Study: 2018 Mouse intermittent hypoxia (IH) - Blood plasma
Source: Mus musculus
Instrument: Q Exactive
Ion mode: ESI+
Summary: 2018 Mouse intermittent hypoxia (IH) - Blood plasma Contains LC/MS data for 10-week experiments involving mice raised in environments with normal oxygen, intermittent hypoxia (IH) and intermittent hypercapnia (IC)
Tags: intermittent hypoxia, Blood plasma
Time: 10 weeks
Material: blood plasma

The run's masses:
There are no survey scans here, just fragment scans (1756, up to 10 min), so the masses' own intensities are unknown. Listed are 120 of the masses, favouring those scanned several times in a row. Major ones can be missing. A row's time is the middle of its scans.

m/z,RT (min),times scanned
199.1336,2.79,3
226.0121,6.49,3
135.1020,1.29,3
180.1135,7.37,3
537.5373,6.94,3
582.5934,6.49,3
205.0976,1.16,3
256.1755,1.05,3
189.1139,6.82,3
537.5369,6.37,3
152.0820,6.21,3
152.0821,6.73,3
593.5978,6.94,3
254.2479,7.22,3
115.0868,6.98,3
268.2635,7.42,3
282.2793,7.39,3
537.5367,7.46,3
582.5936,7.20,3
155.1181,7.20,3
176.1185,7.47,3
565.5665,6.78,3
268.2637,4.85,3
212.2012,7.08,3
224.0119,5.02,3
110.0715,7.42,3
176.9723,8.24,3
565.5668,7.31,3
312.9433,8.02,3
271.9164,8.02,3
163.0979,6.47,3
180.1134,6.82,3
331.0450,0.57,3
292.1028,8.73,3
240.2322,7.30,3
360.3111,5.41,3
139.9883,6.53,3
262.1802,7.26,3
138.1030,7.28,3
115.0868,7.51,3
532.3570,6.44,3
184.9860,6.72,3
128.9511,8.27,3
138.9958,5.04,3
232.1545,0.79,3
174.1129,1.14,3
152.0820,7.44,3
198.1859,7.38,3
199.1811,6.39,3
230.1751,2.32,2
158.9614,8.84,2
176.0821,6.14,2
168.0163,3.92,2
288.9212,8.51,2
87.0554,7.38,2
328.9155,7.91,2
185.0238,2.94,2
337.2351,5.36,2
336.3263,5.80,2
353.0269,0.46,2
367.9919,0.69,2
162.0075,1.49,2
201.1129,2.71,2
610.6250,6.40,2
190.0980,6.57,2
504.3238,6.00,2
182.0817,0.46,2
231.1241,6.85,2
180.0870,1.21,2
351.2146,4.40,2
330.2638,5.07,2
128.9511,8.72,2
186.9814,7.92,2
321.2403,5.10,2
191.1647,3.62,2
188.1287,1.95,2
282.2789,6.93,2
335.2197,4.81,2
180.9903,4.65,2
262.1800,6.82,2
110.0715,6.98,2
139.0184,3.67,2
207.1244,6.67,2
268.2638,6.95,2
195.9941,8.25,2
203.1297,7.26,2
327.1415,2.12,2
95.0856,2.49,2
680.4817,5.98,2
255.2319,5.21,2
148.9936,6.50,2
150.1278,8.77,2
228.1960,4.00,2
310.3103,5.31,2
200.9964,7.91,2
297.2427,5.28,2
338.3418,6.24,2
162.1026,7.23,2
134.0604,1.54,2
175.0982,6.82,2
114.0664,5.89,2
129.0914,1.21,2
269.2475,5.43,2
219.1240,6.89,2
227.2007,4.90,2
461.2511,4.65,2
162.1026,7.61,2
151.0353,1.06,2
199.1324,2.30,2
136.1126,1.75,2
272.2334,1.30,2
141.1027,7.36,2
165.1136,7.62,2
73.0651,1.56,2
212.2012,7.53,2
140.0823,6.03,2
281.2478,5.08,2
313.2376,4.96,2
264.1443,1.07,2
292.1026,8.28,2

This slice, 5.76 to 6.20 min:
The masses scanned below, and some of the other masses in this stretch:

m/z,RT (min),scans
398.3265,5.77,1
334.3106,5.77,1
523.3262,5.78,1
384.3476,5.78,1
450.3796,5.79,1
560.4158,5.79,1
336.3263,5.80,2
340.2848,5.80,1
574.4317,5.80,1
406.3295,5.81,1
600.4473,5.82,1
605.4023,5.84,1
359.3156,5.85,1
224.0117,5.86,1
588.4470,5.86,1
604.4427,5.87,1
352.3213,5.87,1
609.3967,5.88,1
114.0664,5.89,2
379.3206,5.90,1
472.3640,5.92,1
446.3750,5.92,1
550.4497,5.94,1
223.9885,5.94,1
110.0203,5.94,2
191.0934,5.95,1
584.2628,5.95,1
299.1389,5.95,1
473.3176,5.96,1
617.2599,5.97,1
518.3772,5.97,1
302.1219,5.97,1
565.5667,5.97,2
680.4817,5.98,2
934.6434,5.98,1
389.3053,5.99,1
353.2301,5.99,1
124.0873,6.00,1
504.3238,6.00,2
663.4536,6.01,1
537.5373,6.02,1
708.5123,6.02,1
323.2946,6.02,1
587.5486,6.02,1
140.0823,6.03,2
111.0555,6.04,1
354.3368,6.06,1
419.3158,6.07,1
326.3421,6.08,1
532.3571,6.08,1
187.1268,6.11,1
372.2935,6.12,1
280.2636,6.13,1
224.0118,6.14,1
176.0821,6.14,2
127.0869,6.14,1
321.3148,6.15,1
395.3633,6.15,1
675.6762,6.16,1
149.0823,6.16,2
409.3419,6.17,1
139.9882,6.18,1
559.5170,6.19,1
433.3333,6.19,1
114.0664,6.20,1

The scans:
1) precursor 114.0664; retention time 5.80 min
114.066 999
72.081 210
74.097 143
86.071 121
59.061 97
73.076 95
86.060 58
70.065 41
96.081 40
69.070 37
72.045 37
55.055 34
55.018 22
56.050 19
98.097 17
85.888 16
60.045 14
Ion formula probably C4H8N3O+. This spectrum alone may not be enough to confirm it.

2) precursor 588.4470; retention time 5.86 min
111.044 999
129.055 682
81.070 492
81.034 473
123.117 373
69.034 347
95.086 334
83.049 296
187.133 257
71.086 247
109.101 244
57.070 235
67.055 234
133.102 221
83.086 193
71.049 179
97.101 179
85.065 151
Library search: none. Formula candidates: C32H62NO8+, score 0.84. If right, neutral C32H58O8, [M+NH4]+. Assuming C32H62NO8+: peaks explained: 187.133 C10H19O3+, 133.102 C10H13+, 129.055 C6H9O3+, 123.117 C9H15+, 111.044 C6H7O2+, 109.101 C8H13+, 97.101 C7H13+, 95.086 C7H11+, 85.065 C5H9O+, 83.086 C6H11+, 83.049 C5H7O+, 81.070 C6H9+, 81.034 C5H5O+, 71.086 C5H11+, 71.049 C4H7O+, 69.034 C4H5O+, 67.055 C5H7+, 57.070 C4H9+.

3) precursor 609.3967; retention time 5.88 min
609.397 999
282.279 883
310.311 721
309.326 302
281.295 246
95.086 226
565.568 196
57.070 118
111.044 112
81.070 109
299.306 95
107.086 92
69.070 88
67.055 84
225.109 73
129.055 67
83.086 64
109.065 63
Ion formula C32H58NaO9+; adduct and structure open. This ion alone may not settle the call. Much of the strong signal is not assigned to this ion.

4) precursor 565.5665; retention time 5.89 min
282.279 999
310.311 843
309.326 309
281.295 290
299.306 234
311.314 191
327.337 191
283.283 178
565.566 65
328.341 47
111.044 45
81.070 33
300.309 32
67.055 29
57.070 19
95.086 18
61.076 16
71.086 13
[M+H]+ of C36H72N2O2; probably N-[2-(hexadecanoylamino)ethyl]octadecanamide, CCCCCCCCCCCCCCCCCC(=O)NCCNC(=O)CCCCCCCCCCCCCCC or a near isomer. (p = 0.73). Class: Fatty Acyls.
Annotated peaks:
m/z 565.566 C36H73N2O2+ (precursor)
m/z 327.337 C20H43N2O+
m/z 310.311 C20H40NO+
m/z 309.326 C20H41N2+
m/z 299.306 C18H39N2O+
m/z 282.279 C18H36NO+
m/z 281.295 C18H37N2+
m/z 111.044 C6H7O2+

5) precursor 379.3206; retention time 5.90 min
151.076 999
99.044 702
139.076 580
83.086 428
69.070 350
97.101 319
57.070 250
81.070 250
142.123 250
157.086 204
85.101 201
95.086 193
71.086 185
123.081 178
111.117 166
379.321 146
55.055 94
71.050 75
Ion formula C24H43O3+; adduct and structure open. (p = 0.93).
Annotated peaks:
m/z 379.321 C24H43O3+ (precursor)
m/z 157.086 C8H13O3+
m/z 151.076 C9H11O2+
m/z 139.076 C8H11O2+
m/z 123.081 C8H11O+
m/z 111.117 C8H15+
m/z 99.044 C5H7O2+
m/z 97.101 C7H13+
m/z 95.086 C7H11+
m/z 85.101 C6H13+
m/z 83.086 C6H11+
m/z 81.070 C6H9+
m/z 71.086 C5H11+
m/z 71.050 C4H7O+
m/z 69.070 C5H9+
m/z 57.070 C4H9+
m/z 55.055 C4H7+

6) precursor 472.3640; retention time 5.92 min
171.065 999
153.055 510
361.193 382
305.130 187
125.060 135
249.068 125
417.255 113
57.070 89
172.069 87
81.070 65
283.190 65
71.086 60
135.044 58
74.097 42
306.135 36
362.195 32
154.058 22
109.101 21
Ion C26H50NO6+, likely [M+NH4]+ of C26H46O6; structure open. (p = 0.89).
Annotated peaks:
m/z 283.190 C16H27O4+
m/z 171.065 C8H11O4+
m/z 153.055 C8H9O3+
m/z 135.044 C8H7O2+
m/z 125.060 C7H9O2+
m/z 81.070 C6H9+
m/z 71.086 C5H11+
m/z 57.070 C4H9+

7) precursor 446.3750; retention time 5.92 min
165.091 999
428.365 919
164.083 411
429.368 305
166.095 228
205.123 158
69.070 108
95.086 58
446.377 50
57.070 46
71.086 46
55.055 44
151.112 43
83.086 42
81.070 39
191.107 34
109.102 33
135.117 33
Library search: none. Formula candidates: C27H48N3O2+, score 0.82. If right, neutral C27H47N3O2, [M+H]+. Assuming C27H48N3O2+: assigned ions: 428.365 C27H46N3O+, 205.123 C13H17O2+, 165.091 C10H13O2+, 151.112 C10H15O+, 95.086 C7H11+, 83.086 C6H11+, 71.086 C5H11+, 69.070 C5H9+, 57.070 C4H9+, 55.055 C4H7+. Precursor loses H2O to 428.365.

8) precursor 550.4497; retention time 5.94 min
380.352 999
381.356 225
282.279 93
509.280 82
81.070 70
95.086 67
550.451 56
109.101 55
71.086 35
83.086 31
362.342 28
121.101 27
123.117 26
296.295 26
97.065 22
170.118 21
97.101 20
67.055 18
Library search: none. No confident formula. Fragments with one fitting formula: 109.101 C8H13+, 95.086 C7H11+, 81.070 C6H9+.

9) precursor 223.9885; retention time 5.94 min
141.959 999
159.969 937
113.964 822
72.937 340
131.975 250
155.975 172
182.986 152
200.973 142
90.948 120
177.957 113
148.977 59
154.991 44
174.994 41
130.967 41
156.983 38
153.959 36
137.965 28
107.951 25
Reads as inorganic or metal-containing ion. (p = 0.80)

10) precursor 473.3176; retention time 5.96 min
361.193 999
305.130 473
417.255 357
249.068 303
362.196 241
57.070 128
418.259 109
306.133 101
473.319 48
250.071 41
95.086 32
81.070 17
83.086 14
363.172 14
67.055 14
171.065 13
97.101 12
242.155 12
Ion C29H46O3P+, likely [M+H]+ of C29H45O3P; structure open. (p = 0.94). Class: Benzene and substituted derivatives.
Annotated peaks:
m/z 473.319 C29H46O3P+ (precursor)
m/z 417.255 C25H38O3P+
m/z 361.193 C21H30O3P+
m/z 305.130 C17H22O3P+
m/z 249.068 C13H14O3P+
m/z 57.070 C4H9+
Ranked candidates for C29H45O3P [M+H]+:
CC(C)(C)c1ccc(OP(C)(=O)Oc2ccc(C(C)(C)C)cc2C(C)(C)C)c(C(C)(C)C)c1 (25%)
bis(2,4-ditert-butylphenyl) methyl phosphite, COP(Oc1ccc(C(C)(C)C)cc1C(C)(C)C)Oc1ccc(C(C)(C)C)cc1C(C)(C)C (14%)
Cc1cc(C(C)(C)C)c(OP(O)Oc2ccc(C(C)(C)C)cc2C(C)(C)C)c(C(C)(C)C)c1 (11%)
none of these (50%)

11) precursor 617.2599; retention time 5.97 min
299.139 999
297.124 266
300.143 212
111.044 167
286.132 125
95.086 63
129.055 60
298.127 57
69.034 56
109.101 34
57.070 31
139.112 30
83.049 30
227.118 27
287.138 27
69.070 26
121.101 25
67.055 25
Ion formula probably C33H37N4O8+. (p = 0.70). Class: Tetrapyrroles and derivatives.
Annotated peaks:
m/z 299.139 C17H19N2O3+
m/z 297.124 C17H17N2O3+
m/z 286.132 C16H18N2O3+•
m/z 129.055 C6H9O3+
m/z 111.044 C6H7O2+
m/z 95.086 C7H11+
m/z 69.034 C4H5O+

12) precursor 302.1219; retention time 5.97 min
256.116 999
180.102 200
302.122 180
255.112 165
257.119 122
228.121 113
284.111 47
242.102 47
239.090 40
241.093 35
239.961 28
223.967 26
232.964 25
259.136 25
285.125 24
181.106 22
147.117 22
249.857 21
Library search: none. Formula candidates: C17H20NO2S+, score 0.34. Precursor loses CH2O2 to 256.116, C2H2O3 to 228.121.

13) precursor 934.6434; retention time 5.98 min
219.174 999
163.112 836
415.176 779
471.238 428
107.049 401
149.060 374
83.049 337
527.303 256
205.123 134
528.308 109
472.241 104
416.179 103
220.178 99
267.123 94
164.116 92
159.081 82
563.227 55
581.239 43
Ion formula C56H88NO10+; adduct and structure open. (p = 0.91). Class: Benzene and substituted derivatives.
Annotated peaks:
m/z 581.239 C32H37O10+
m/z 527.303 C34H41NO4+•
m/z 471.238 C27H35O7+
m/z 415.176 C23H27O7+
m/z 267.123 C14H19O5+
m/z 219.174 C15H23O+
m/z 205.123 C13H17O2+
m/z 163.112 C11H15O+
m/z 159.081 C11H11O+
m/z 149.060 C9H9O2+
m/z 107.049 C7H7O+
m/z 83.049 C5H7O+

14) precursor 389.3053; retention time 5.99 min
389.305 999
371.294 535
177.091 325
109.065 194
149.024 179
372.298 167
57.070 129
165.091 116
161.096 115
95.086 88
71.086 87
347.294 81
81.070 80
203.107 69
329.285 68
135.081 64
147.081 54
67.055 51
Ion formula C25H41O3+; adduct and structure open. (p = 0.98).
Annotated peaks:
m/z 389.305 C25H41O3+ (precursor)
m/z 371.294 C25H39O2+
m/z 347.294 C23H39O2+
m/z 329.285 C23H37O+
m/z 203.107 C13H15O2+
m/z 177.091 C11H13O2+
m/z 165.091 C10H13O2+
m/z 161.096 C11H13O+
m/z 149.024 C8H5O3+
m/z 147.081 C10H11O+
m/z 135.081 C9H11O+
m/z 109.065 C7H9O+
m/z 95.086 C7H11+
m/z 81.070 C6H9+
m/z 71.086 C5H11+
m/z 67.055 C5H7+
m/z 57.070 C4H9+

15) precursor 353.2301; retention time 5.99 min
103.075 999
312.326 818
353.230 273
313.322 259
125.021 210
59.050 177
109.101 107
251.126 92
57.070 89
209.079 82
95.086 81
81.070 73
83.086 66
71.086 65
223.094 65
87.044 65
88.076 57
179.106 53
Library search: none. No confident formula. Fragments with one fitting formula: 109.101 C8H13+, 103.075 C5H11O2+, 95.086 C7H11+, 88.076 C4H10NO+, 87.044 C4H7O2+, 83.086 C6H11+, 81.070 C6H9+, 71.086 C5H11+, 59.050 C3H7O+, 57.070 C4H9+.

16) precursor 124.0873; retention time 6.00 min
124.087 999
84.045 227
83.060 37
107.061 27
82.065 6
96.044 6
Ion C6H10N3+, likely [M+H]+ of C6H9N3; structure open.

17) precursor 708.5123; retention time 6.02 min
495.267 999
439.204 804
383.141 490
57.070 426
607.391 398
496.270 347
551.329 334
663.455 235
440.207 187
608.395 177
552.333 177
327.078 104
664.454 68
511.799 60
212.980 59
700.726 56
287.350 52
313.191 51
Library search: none. Formula candidates: C44H71NO4P+, score 0.13. Precursor loses C2H7N to 663.455. Fragments with one fitting formula: 57.070 C4H9+.

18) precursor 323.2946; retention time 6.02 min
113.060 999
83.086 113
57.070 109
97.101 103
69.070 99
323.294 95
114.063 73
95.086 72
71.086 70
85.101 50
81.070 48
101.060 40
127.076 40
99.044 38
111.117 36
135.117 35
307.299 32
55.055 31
Ion formula C21H39O2+; adduct and structure open. (p = 1.00).
Annotated peaks:
m/z 323.294 C21H39O2+ (precursor)
m/z 113.060 C6H9O2+
m/z 101.060 C5H9O2+
m/z 97.101 C7H13+
m/z 95.086 C7H11+
m/z 85.101 C6H13+
m/z 83.086 C6H11+
m/z 81.070 C6H9+
m/z 71.086 C5H11+
m/z 69.070 C5H9+
m/z 57.070 C4H9+

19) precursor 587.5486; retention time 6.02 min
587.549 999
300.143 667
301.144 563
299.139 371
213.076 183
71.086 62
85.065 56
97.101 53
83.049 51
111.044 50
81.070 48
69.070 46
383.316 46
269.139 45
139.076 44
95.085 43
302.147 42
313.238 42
Elutes with scan 4, and together they fit one molecule, C36H72N2O2, as [M+H]+ there and [M+Na]+ here. So this ion is probably C36H72N2NaO2+.

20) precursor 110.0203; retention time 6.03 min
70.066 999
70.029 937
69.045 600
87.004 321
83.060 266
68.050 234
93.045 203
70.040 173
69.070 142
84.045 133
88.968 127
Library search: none. No confident formula. Fragments with one fitting formula: 70.029 C3H4NO+.

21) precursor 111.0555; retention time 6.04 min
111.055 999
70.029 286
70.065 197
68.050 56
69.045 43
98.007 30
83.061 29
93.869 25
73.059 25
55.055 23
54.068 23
Ion formula C5H7N2O+; adduct and structure open. (p = 1.00).
Annotated peaks:
m/z 111.055 C5H7N2O+ (precursor)
m/z 83.061 C4H7N2+
m/z 70.029 C3H4NO+
m/z 69.045 C3H5N2+
m/z 68.050 C4H6N+
m/z 55.055 C4H7+

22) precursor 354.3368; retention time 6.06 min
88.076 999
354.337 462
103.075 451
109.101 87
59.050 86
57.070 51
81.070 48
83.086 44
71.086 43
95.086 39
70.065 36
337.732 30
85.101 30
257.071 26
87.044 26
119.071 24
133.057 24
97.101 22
Ion formula C22H44NO2+; adduct and structure open. (p = 1.00).
Annotated peaks:
m/z 354.337 C22H44NO2+ (precursor)
m/z 109.101 C8H13+
m/z 103.075 C5H11O2+
m/z 88.076 C4H10NO+
m/z 83.086 C6H11+
m/z 81.070 C6H9+
m/z 71.086 C5H11+
m/z 59.050 C3H7O+
m/z 57.070 C4H9+
Ranked candidates for C22H43NO2 [M+H]+:
1-morpholin-4-yloctadecan-1-one, CCCCCCCCCCCCCCCCCC(=O)N1CCOCC1 (17%)
none of these (83%)

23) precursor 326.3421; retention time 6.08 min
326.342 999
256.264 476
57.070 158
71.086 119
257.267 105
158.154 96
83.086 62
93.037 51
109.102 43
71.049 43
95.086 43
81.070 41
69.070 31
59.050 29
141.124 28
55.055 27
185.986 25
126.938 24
Ion formula C21H44NO+; adduct and structure open. (p = 0.98).
Annotated peaks:
m/z 326.342 C21H44NO+ (precursor)
m/z 256.264 C16H34NO+
m/z 158.154 C9H20NO+
m/z 109.102 C8H13+
m/z 95.086 C7H11+
m/z 83.086 C6H11+
m/z 81.070 C6H9+
m/z 71.086 C5H11+
m/z 71.049 C4H7O+
m/z 69.070 C5H9+
m/z 59.050 C3H7O+
m/z 57.070 C4H9+
m/z 55.055 C4H7+

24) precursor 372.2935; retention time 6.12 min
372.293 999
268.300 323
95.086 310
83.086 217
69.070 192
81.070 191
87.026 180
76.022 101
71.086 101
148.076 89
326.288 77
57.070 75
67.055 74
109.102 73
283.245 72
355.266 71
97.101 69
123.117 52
Ion formula probably C21H42NO2S+. (p = 0.59).
Annotated peaks:
m/z 372.293 C21H42NO2S+ (precursor)
m/z 355.266 C21H39O2S+
m/z 326.288 C20H40NS+
m/z 283.245 C18H35S+
m/z 268.300 C18H38N+
m/z 123.117 C9H15+
m/z 109.102 C8H13+
m/z 97.101 C7H13+
m/z 95.086 C7H11+
m/z 87.026 C4H7S+
m/z 83.086 C6H11+
m/z 81.070 C6H9+
m/z 76.022 C2H6NS+
m/z 71.086 C5H11+
m/z 69.070 C5H9+
m/z 67.055 C5H7+
m/z 57.070 C4H9+

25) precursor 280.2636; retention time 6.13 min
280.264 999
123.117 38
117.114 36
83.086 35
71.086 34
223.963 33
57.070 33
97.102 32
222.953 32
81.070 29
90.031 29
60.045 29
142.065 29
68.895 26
Ion formula C18H34NO+; adduct and structure open. (p = 0.99). Class: Fatty Acyls.
Annotated peaks:
m/z 280.264 C18H34NO+ (precursor)
m/z 123.117 C9H15+
m/z 97.102 C7H13+
m/z 83.086 C6H11+
m/z 81.070 C6H9+
m/z 71.086 C5H11+
m/z 60.045 C2H6NO+
m/z 57.070 C4H9+

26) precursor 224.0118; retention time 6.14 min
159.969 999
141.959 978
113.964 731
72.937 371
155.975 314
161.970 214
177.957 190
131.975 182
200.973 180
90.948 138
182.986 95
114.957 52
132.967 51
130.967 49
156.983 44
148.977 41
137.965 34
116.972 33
Reads as inorganic or metal-containing ion. (p = 0.80)

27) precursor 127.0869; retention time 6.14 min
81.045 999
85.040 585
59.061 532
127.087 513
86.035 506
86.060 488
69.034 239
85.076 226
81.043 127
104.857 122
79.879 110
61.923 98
Ion formula probably C6H11N2O+. (p = 0.86).
Annotated peaks:
m/z 127.087 C6H11N2O+ (precursor)
m/z 86.060 C4H8NO+
m/z 85.076 C4H9N2+
m/z 85.040 C3H5N2O+
m/z 81.045 C4H5N2+
m/z 69.034 C4H5O+
m/z 59.061 C2H7N2+

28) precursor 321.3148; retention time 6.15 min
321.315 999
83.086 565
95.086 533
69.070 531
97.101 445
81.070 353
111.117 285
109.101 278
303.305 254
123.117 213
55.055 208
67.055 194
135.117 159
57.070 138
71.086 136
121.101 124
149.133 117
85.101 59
Ion formula C22H41O+; adduct and structure open. (p = 1.00). Class: Fatty Acyls. May be an in-source fragment.
Annotated peaks:
m/z 321.315 C22H41O+ (precursor)
m/z 303.305 C22H39+
m/z 149.133 C11H17+
m/z 135.117 C10H15+
m/z 123.117 C9H15+
m/z 121.101 C9H13+
m/z 111.117 C8H15+
m/z 109.101 C8H13+
m/z 97.101 C7H13+
m/z 95.086 C7H11+
m/z 85.101 C6H13+
m/z 83.086 C6H11+
m/z 81.070 C6H9+
m/z 71.086 C5H11+
m/z 69.070 C5H9+
m/z 67.055 C5H7+
m/z 57.070 C4H9+
m/z 55.055 C4H7+

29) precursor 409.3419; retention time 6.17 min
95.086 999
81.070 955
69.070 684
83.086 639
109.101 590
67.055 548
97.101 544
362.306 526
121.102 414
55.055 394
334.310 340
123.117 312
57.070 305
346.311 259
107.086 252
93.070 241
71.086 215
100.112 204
Ion formula C24H45N2O3+; adduct and structure open. (p = 0.95).
Annotated peaks:
m/z 362.306 C23H40NO2+
m/z 346.311 C23H40NO+
m/z 334.310 C22H40NO+
m/z 123.117 C9H15+
m/z 121.102 C9H13+
m/z 109.101 C8H13+
m/z 107.086 C8H11+
m/z 100.112 C6H14N+
m/z 97.101 C7H13+
m/z 95.086 C7H11+
m/z 93.070 C7H9+
m/z 83.086 C6H11+
m/z 81.070 C6H9+
m/z 71.086 C5H11+
m/z 69.070 C5H9+
m/z 67.055 C5H7+
m/z 57.070 C4H9+
m/z 55.055 C4H7+

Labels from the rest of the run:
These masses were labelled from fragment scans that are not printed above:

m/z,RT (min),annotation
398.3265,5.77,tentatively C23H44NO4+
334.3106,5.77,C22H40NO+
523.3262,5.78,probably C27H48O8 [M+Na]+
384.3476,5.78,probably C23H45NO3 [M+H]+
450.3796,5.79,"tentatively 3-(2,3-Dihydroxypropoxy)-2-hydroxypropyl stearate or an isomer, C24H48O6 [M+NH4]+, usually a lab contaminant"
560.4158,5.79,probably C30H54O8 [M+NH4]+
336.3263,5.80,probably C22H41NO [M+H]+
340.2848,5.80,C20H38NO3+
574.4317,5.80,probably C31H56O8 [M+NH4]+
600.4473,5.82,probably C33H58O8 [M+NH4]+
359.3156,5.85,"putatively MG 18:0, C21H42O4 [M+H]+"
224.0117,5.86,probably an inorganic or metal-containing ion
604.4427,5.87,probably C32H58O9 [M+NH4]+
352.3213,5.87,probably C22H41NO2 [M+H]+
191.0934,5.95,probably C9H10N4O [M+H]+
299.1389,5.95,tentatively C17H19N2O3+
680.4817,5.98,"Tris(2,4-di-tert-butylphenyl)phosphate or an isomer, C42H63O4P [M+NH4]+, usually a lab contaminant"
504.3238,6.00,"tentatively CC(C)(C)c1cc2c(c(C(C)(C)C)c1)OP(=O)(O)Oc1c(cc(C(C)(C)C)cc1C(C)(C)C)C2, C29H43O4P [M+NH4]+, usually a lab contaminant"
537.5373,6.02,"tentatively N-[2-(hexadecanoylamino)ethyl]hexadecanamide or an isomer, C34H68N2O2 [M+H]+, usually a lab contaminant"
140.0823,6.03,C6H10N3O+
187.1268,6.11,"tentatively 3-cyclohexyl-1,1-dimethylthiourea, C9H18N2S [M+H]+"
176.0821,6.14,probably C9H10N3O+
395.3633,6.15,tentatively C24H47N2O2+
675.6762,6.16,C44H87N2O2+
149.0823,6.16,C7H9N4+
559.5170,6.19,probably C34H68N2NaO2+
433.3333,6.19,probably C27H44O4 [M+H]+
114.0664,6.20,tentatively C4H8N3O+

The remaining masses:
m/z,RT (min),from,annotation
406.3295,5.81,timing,probably [M+Na]+ of the molecule that gives 384.3476 (C23H45NO3)
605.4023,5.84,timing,probably [M+Na]+ of the molecule that gives 600.4473 (C33H58O8)
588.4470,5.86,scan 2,no label
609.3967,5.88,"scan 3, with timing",probably [M+Na]+ of the molecule that gives 604.4427 (C32H58O9)
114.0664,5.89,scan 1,tentatively C4H8N3O+
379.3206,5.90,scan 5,C24H43O3+
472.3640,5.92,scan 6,probably C26H46O6 [M+NH4]+
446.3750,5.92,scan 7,no label
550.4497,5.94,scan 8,no label
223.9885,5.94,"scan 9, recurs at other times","probably an inorganic or metal-containing ion (perhaps background, or a peak's tail)"
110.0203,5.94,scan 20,no label
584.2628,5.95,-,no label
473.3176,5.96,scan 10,probably C29H45O3P [M+H]+
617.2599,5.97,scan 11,tentatively C33H37N4O8+
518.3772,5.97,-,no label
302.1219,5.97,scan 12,no label
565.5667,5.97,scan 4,"likely N-[2-(hexadecanoylamino)ethyl]octadecanamide or an isomer, C36H72N2O2 [M+H]+, usually a lab contaminant"
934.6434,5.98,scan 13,C56H88NO10+
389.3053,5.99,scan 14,C25H41O3+
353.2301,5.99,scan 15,no label
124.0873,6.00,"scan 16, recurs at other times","probably C6H9N3 [M+H]+ (perhaps background, or a peak's tail)"
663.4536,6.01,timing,"probably [M+H]+ of the molecule that gives 680.4817 (Tris(2,4-di-tert-butylphenyl)phosphate or an isomer), usually a lab contaminant"
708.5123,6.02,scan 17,no label
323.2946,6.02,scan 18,C21H39O2+
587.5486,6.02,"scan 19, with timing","probably [M+Na]+ of the molecule that gives 565.5667 (likely N-[2-(hexadecanoylamino)ethyl]octadecanamide or an isomer), usually a lab contaminant"
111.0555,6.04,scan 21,C5H7N2O+
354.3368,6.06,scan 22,C22H44NO2+
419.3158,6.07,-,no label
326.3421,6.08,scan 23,C21H44NO+
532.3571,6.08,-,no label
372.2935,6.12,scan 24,tentatively C21H42NO2S+
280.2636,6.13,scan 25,C18H34NO+
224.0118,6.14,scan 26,probably an inorganic or metal-containing ion
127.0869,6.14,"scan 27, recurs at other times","tentatively C6H11N2O+ (perhaps background, or a peak's tail)"
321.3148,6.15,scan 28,C22H41O+
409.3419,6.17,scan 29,C24H45N2O3+
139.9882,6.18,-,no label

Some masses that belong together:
- At 5.78 min, 2 masses probably come from one molecule, C23H45NO3: 384.3476 [M+H]+ and 406.3295 [M+Na]+.
- At 5.82 min, 2 masses probably come from one molecule, C33H58O8: 600.4473 [M+NH4]+ and 605.4023 [M+Na]+.
- At 5.87 min, 2 masses probably come from one molecule, C32H58O9: 604.4427 [M+NH4]+ and 609.3967 [M+Na]+.
- At 5.97 min, 2 masses probably come from one molecule, likely N-[2-(hexadecanoylamino)ethyl]octadecanamide or an isomer (C36H72N2O2), usually a lab contaminant: 565.5667 [M+H]+ and 587.5486 [M+Na]+.
- At 5.98 min, 2 masses probably come from one molecule, Tris(2,4-di-tert-butylphenyl)phosphate or an isomer (C42H63O4P), usually a lab contaminant: 680.4817 [M+NH4]+ and 663.4536 [M+H]+.